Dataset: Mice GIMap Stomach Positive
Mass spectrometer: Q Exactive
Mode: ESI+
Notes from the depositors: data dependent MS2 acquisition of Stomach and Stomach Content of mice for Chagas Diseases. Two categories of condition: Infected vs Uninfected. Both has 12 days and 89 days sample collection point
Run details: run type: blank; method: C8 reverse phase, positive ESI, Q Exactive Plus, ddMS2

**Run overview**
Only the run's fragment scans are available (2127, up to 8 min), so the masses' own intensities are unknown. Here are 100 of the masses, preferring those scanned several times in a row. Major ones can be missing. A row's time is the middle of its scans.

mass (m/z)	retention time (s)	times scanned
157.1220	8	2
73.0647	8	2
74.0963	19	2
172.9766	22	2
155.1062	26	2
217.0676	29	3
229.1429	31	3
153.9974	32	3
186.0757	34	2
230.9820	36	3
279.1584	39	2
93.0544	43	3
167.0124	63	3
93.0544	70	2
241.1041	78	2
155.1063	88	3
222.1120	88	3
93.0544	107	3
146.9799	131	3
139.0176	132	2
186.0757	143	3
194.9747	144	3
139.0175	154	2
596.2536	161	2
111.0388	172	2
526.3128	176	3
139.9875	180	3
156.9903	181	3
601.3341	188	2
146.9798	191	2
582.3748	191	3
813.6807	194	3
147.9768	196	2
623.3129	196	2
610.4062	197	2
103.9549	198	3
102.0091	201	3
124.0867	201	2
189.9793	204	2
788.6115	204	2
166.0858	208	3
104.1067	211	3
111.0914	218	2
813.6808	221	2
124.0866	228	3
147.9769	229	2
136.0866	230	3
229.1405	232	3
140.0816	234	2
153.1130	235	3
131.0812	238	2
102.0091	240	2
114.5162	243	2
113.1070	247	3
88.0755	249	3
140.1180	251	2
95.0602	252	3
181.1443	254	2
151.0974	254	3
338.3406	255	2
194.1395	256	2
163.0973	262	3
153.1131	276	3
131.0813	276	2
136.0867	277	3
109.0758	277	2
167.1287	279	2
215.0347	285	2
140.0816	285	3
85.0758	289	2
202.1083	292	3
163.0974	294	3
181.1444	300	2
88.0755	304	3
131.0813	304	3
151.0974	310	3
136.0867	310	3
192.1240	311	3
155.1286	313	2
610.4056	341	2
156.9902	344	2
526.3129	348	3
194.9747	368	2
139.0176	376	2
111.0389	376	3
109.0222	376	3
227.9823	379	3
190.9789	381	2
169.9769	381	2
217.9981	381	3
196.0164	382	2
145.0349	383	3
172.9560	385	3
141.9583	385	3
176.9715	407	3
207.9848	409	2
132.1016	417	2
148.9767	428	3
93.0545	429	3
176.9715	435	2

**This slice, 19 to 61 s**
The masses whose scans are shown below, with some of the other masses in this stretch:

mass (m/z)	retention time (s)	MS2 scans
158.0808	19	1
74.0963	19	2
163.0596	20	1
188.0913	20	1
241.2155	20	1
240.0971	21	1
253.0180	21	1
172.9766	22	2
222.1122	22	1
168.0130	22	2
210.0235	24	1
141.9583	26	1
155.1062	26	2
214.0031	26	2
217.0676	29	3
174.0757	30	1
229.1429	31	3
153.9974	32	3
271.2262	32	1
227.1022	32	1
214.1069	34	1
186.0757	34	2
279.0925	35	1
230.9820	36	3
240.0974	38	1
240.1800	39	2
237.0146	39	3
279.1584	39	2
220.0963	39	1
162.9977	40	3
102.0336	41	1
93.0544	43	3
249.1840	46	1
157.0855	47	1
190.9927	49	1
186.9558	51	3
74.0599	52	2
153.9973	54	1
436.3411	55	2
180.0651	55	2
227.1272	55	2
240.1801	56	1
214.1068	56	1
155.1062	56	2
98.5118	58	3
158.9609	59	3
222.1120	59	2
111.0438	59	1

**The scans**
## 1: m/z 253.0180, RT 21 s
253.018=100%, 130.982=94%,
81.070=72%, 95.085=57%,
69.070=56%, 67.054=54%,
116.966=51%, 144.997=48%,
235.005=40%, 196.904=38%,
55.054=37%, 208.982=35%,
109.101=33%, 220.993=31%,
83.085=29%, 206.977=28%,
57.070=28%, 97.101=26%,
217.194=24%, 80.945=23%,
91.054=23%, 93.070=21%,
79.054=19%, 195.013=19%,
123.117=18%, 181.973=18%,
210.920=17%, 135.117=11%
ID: Neutral losses: CH4O to 220.993, C2H6O to 206.977. Fragments with one fitting formula: 91.054 C7H7+, 79.054 C6H7+, 67.054 C5H7+. Possible markers: 91.054 (benzyl or tropylium).

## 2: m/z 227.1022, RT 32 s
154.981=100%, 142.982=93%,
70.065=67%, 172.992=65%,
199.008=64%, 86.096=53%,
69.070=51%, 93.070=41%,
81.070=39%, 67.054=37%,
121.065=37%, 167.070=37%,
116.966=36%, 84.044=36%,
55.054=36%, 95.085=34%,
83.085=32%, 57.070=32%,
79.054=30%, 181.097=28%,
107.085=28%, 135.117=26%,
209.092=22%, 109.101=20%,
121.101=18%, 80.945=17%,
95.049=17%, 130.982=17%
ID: Best ion formula, uncertain: C10H15N2O4+. Confidence 0.69.
Peak formulas, by exact mass: 55.054 C4H7+; 57.070 C4H9+; 67.054 C5H7+; 69.070 C5H9+; 70.065 C4H8N+; 79.054 C6H7+; 81.070 C6H9+; 83.085 C6H11+; 84.044 C4H6NO+; 86.096 C5H12N+; 93.070 C7H9+; 95.049 C6H7O+; 95.085 C7H11+; 107.085 C8H11+; 109.101 C8H13+; 121.065 C8H9O+; 121.101 C9H13+; 167.070 C9H11O3+; 181.097 C9H13N2O2+; 209.092 C10H13N2O3+

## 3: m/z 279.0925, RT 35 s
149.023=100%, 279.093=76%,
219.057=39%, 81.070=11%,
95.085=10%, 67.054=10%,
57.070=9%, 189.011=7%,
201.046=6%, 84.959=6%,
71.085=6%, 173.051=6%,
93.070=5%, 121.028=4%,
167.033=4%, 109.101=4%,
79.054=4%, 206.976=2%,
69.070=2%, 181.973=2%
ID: Best ion formula, uncertain: C18H16OP+. Some main peaks are unassigned, so the spectrum may be mixed.

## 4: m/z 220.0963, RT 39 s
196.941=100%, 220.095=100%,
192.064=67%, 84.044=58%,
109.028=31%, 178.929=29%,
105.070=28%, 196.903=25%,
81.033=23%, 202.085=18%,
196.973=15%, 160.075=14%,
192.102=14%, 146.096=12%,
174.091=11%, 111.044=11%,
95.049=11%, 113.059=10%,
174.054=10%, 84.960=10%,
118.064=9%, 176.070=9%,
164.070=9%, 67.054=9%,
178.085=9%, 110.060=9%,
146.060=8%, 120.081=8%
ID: Composition C12H14NO3+; not identified further. Confidence 0.94.
Peak formulas, by exact mass: 67.054 C5H7+; 81.033 C5H5O+; 84.044 C4H6NO+; 95.049 C6H7O+; 105.070 C8H9+; 109.028 C6H5O2+; 110.060 C6H8NO+; 111.044 C6H7O2+; 113.059 C6H9O2+; 118.064 C8H8N+; 120.081 C8H10N+; 146.060 C9H8NO+; 146.096 C10H12N+; 160.075 C10H10NO+; 164.070 C9H10NO2+; 174.054 C10H8NO2+; 174.091 C11H12NO+; 176.070 C10H10NO2+; 178.085 C10H12NO2+; 192.064 C10H10NO3+; 192.102 C11H14NO2+; 220.095 C12H14NO3+ (precursor)

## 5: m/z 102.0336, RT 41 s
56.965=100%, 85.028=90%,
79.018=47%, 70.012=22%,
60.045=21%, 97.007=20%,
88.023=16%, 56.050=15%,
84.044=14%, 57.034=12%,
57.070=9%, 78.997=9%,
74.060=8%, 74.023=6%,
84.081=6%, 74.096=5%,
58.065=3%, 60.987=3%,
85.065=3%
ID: No confident match or formula.

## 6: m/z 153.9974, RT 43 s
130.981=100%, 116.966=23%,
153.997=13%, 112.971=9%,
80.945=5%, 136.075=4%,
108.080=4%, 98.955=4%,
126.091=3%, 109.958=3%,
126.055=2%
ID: Likely inorganic or metal-containing ion. Confidence 0.80.

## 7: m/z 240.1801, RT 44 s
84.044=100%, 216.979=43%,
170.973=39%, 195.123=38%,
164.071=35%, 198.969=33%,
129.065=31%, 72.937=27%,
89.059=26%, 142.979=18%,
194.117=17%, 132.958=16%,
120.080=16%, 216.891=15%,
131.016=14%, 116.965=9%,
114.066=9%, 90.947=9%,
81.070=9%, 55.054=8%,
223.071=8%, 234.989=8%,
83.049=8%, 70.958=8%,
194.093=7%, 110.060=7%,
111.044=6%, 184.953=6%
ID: Neutral losses: C2H7N to 195.123. Fragments with one fitting formula: 114.066 C4H8N3O+, 55.054 C4H7+.

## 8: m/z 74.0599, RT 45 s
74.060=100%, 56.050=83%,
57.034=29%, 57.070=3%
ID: Tentatively Aminoacetone, CC(=O)CN (C3H7NO, [M+H]+). Confidence 0.52.
Structure candidates for C3H7NO [M+H]+, most likely first: Aminoacetone, CC(=O)CN 0.52; other 0.48
Peak formulas, by exact mass: 56.050 C3H6N+; 57.034 C3H5O+; 74.060 C3H8NO+ (precursor)

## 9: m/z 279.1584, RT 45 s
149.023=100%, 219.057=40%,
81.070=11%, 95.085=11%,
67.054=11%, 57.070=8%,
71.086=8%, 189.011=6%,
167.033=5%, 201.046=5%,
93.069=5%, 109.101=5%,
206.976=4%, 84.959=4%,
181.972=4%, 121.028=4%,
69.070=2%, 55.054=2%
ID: C16H23O4+; most likely C16H22O4 as [M+H]+. No structure assigned. Confidence 0.91.
Peak formulas, by exact mass: 57.070 C4H9+; 67.054 C5H7+; 71.086 C5H11+; 81.070 C6H9+; 93.069 C7H9+; 95.085 C7H11+; 109.101 C8H13+; 149.023 C8H5O3+; 167.033 C8H7O4+

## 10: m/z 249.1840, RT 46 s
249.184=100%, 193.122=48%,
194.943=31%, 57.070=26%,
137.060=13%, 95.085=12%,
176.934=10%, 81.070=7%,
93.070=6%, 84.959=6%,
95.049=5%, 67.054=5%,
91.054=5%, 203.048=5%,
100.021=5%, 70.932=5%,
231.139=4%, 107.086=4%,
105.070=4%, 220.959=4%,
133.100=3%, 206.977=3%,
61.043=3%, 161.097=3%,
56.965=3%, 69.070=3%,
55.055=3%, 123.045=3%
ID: C16H25O2+; most likely C16H24O2 as [M+H]+. No structure assigned. Confidence 0.88.
Peak formulas, by exact mass: 55.055 C4H7+; 57.070 C4H9+; 67.054 C5H7+; 69.070 C5H9+; 81.070 C6H9+; 91.054 C7H7+; 93.070 C7H9+; 95.049 C6H7O+; 95.085 C7H11+; 105.070 C8H9+; 107.086 C8H11+; 123.045 C7H7O2+; 133.100 C10H13+; 137.060 C8H9O2+; 193.122 C12H17O2+; 249.184 C16H25O2+ (precursor)

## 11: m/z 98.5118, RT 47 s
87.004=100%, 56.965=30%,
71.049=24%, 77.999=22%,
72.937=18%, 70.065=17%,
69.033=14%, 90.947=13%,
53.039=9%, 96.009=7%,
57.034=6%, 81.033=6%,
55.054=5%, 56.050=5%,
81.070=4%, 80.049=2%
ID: Unassigned.

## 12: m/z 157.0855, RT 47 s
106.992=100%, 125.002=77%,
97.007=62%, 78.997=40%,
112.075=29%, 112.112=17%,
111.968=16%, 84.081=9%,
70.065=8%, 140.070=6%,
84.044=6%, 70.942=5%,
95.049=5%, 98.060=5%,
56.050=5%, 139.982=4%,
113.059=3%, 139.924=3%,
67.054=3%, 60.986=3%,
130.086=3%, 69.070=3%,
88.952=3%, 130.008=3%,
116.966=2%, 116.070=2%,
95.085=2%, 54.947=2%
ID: Best ion formula, uncertain: C8H13O3+. This ion alone may not settle the call. Some main peaks are unassigned, so the spectrum may be mixed.

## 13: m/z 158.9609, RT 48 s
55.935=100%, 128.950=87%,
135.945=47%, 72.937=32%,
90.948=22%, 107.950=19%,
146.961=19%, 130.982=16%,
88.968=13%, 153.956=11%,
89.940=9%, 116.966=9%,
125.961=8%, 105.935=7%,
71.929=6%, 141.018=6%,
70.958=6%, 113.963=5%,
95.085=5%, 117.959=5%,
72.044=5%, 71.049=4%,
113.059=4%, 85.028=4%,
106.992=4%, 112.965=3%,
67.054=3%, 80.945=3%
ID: Likely inorganic or metal-containing ion. Confidence 0.80.

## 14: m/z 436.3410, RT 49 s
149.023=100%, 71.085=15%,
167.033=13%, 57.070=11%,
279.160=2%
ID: C26H46NO4+; most likely C26H42O4 as [M+NH4]+. No structure assigned. Confidence 0.93.
Structure candidates for C26H42O4 [M+NH4]+, most likely first: Dinonyl phthalate, CCCCCCCCCOC(=O)c1ccccc1C(=O)OCCCCCCCCC 0.11; Octyl decyl phthalate, CCCCCCCCCCOC(=O)c1ccccc1C(=O)OCCCCCCCC 0.05; 1-O-heptyl 2-O-undecyl benzene-1,2-dicarboxylate, CCCCCCCCCCCOC(=O)c1ccccc1C(=O)OCCCCCCC 0.04; bis(2-ethylheptyl) benzene-1,2-dicarboxylate, CCCCCC(CC)COC(=O)c1ccccc1C(=O)OCC(CC)CCCCC 0.03; other 0.77
Peak formulas, by exact mass: 57.070 C4H9+; 71.085 C5H11+; 149.023 C8H5O3+; 167.033 C8H7O4+

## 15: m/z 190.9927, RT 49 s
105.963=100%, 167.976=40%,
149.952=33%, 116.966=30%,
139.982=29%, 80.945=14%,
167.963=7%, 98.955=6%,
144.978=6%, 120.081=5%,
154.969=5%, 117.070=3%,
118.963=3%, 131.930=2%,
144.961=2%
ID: Likely inorganic or metal-containing ion. Confidence 0.80.

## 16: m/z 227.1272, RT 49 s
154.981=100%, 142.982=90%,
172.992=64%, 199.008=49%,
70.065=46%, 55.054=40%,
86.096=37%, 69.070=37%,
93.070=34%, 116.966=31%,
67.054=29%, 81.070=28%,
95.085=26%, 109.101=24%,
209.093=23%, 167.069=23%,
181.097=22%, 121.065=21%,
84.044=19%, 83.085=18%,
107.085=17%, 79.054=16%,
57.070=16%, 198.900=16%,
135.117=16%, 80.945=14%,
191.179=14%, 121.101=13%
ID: Neutral losses: C5H8O4 to 95.085, C6H10O4 to 81.070. Fragments with one fitting formula: 135.117 C10H15+, 121.101 C9H13+, 121.065 C8H9O+, 109.101 C8H13+, 107.085 C8H11+, 95.085 C7H11+, 93.070 C7H9+, 86.096 C5H12N+, 83.085 C6H11+, 81.070 C6H9+, 79.054 C6H7+, 70.065 C4H8N+, 69.070 C5H9+, 67.054 C5H7+, 57.070 C4H9+, 55.054 C4H7+. Possible markers: 86.096 (leucine or isoleucine immonium), 70.065 (proline immonium).

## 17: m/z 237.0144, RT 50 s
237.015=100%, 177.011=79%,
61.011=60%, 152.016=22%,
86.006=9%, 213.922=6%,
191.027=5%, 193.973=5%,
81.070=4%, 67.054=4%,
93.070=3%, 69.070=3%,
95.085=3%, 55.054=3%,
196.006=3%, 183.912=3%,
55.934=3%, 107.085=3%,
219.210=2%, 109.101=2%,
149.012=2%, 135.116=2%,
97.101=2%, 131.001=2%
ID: Tentatively 2-(4,5-dihydro-1,3-thiazol-2-yl)-1,3-benzothiazol-6-ol, Oc1ccc2nc(C3=NCCS3)sc2c1 (C10H8N2OS2, [M+H]+). Confidence 0.52.
Structure candidates for C10H8N2OS2 [M+H]+, most likely first: 2-(4,5-dihydro-1,3-thiazol-2-yl)-1,3-benzothiazol-6-ol, Oc1ccc2nc(C3=NCCS3)sc2c1 0.52; 2-(4,5-dihydro-1,3-thiazol-2-yl)-1,2-benzothiazol-3-one, O=c1c2ccccc2sn1C1=NCCS1 0.04; 2-(4,5-dihydro-1,3-thiazol-2-yl)-1,3-benzothiazol-4-ol, Oc1cccc2sc(C3=NCCS3)nc12 0.04; other 0.40
Peak formulas, by exact mass: 61.011 C2H5S+; 86.006 C3H4NS+; 152.016 C7H6NOS+; 177.011 C8H5N2OS+; 191.027 C9H7N2OS+; 237.015 C10H9N2OS2+ (precursor)

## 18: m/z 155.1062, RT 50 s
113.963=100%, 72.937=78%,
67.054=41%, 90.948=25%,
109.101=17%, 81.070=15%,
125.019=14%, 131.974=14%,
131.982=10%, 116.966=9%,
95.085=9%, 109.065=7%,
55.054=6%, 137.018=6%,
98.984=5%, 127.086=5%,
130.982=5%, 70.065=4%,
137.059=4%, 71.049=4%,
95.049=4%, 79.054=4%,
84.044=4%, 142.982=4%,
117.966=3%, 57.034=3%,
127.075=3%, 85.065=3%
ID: C9H15O2+; most likely C9H14O2 as [M+H]+. No structure assigned. Some main peaks are unassigned, so the spectrum may be mixed.

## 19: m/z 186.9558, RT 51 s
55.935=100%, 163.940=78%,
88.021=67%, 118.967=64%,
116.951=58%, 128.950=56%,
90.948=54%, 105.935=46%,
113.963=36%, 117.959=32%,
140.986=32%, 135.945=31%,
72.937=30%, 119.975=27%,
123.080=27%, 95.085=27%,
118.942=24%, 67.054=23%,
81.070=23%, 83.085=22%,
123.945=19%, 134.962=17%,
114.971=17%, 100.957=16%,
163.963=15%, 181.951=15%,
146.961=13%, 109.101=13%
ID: Likely inorganic or metal-containing ion. Confidence 0.80.

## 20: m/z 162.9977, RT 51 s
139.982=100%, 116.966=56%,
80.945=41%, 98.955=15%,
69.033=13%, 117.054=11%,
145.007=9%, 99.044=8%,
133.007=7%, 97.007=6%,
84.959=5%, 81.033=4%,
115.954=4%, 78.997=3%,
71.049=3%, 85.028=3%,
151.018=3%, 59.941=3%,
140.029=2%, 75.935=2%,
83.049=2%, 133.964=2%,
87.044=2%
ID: No annotation.

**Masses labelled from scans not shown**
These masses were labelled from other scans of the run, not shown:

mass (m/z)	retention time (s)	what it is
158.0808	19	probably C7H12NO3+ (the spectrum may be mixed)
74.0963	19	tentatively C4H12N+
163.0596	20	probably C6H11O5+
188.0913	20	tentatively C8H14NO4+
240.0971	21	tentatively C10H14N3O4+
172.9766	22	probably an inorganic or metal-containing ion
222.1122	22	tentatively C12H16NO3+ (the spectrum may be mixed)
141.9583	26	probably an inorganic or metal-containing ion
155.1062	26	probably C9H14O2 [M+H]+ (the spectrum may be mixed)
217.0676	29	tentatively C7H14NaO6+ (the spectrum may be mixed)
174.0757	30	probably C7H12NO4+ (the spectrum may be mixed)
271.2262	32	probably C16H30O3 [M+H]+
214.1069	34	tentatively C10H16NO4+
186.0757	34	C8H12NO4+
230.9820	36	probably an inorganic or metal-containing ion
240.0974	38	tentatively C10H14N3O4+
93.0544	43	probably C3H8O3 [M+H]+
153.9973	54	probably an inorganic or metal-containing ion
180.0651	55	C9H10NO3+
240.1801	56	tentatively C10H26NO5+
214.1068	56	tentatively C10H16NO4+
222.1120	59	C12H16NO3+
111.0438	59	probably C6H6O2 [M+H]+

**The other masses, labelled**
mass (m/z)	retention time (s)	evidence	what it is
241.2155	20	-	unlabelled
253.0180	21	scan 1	unlabelled
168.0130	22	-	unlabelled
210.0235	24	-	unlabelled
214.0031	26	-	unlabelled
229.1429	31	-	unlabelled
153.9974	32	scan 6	probably an inorganic or metal-containing ion
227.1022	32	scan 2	tentatively C10H15N2O4+
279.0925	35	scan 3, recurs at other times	tentatively C18H16OP+ (the spectrum may be mixed) (perhaps background, or a peak's tail)
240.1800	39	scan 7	unlabelled
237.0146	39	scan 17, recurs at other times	tentatively 2-(4,5-dihydro-1,3-thiazol-2-yl)-1,3-benzothiazol-6-ol, C10H8N2OS2 [M+H]+ (perhaps background, or a peak's tail)
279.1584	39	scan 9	probably C16H22O4 [M+H]+
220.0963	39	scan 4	C12H14NO3+
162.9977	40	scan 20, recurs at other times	unlabelled (perhaps background, or a peak's tail)
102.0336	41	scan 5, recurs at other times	unlabelled (perhaps background, or a peak's tail)
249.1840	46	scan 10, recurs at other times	probably C16H24O2 [M+H]+ (perhaps background, or a peak's tail)
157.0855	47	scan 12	tentatively C8H13O3+ (the spectrum may be mixed)
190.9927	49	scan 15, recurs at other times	probably an inorganic or metal-containing ion (perhaps background, or a peak's tail)
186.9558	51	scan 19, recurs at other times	probably an inorganic or metal-containing ion (perhaps background, or a peak's tail)
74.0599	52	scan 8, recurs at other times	tentatively Aminoacetone, C3H7NO [M+H]+ (perhaps background, or a peak's tail)
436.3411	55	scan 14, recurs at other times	probably C26H42O4 [M+NH4]+ (perhaps background, or a peak's tail)
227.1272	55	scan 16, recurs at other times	unlabelled (perhaps background, or a peak's tail)
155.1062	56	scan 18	probably C9H14O2 [M+H]+ (the spectrum may be mixed)
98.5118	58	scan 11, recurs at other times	unlabelled (perhaps background, or a peak's tail)
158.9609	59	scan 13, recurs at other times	probably an inorganic or metal-containing ion (perhaps background, or a peak's tail)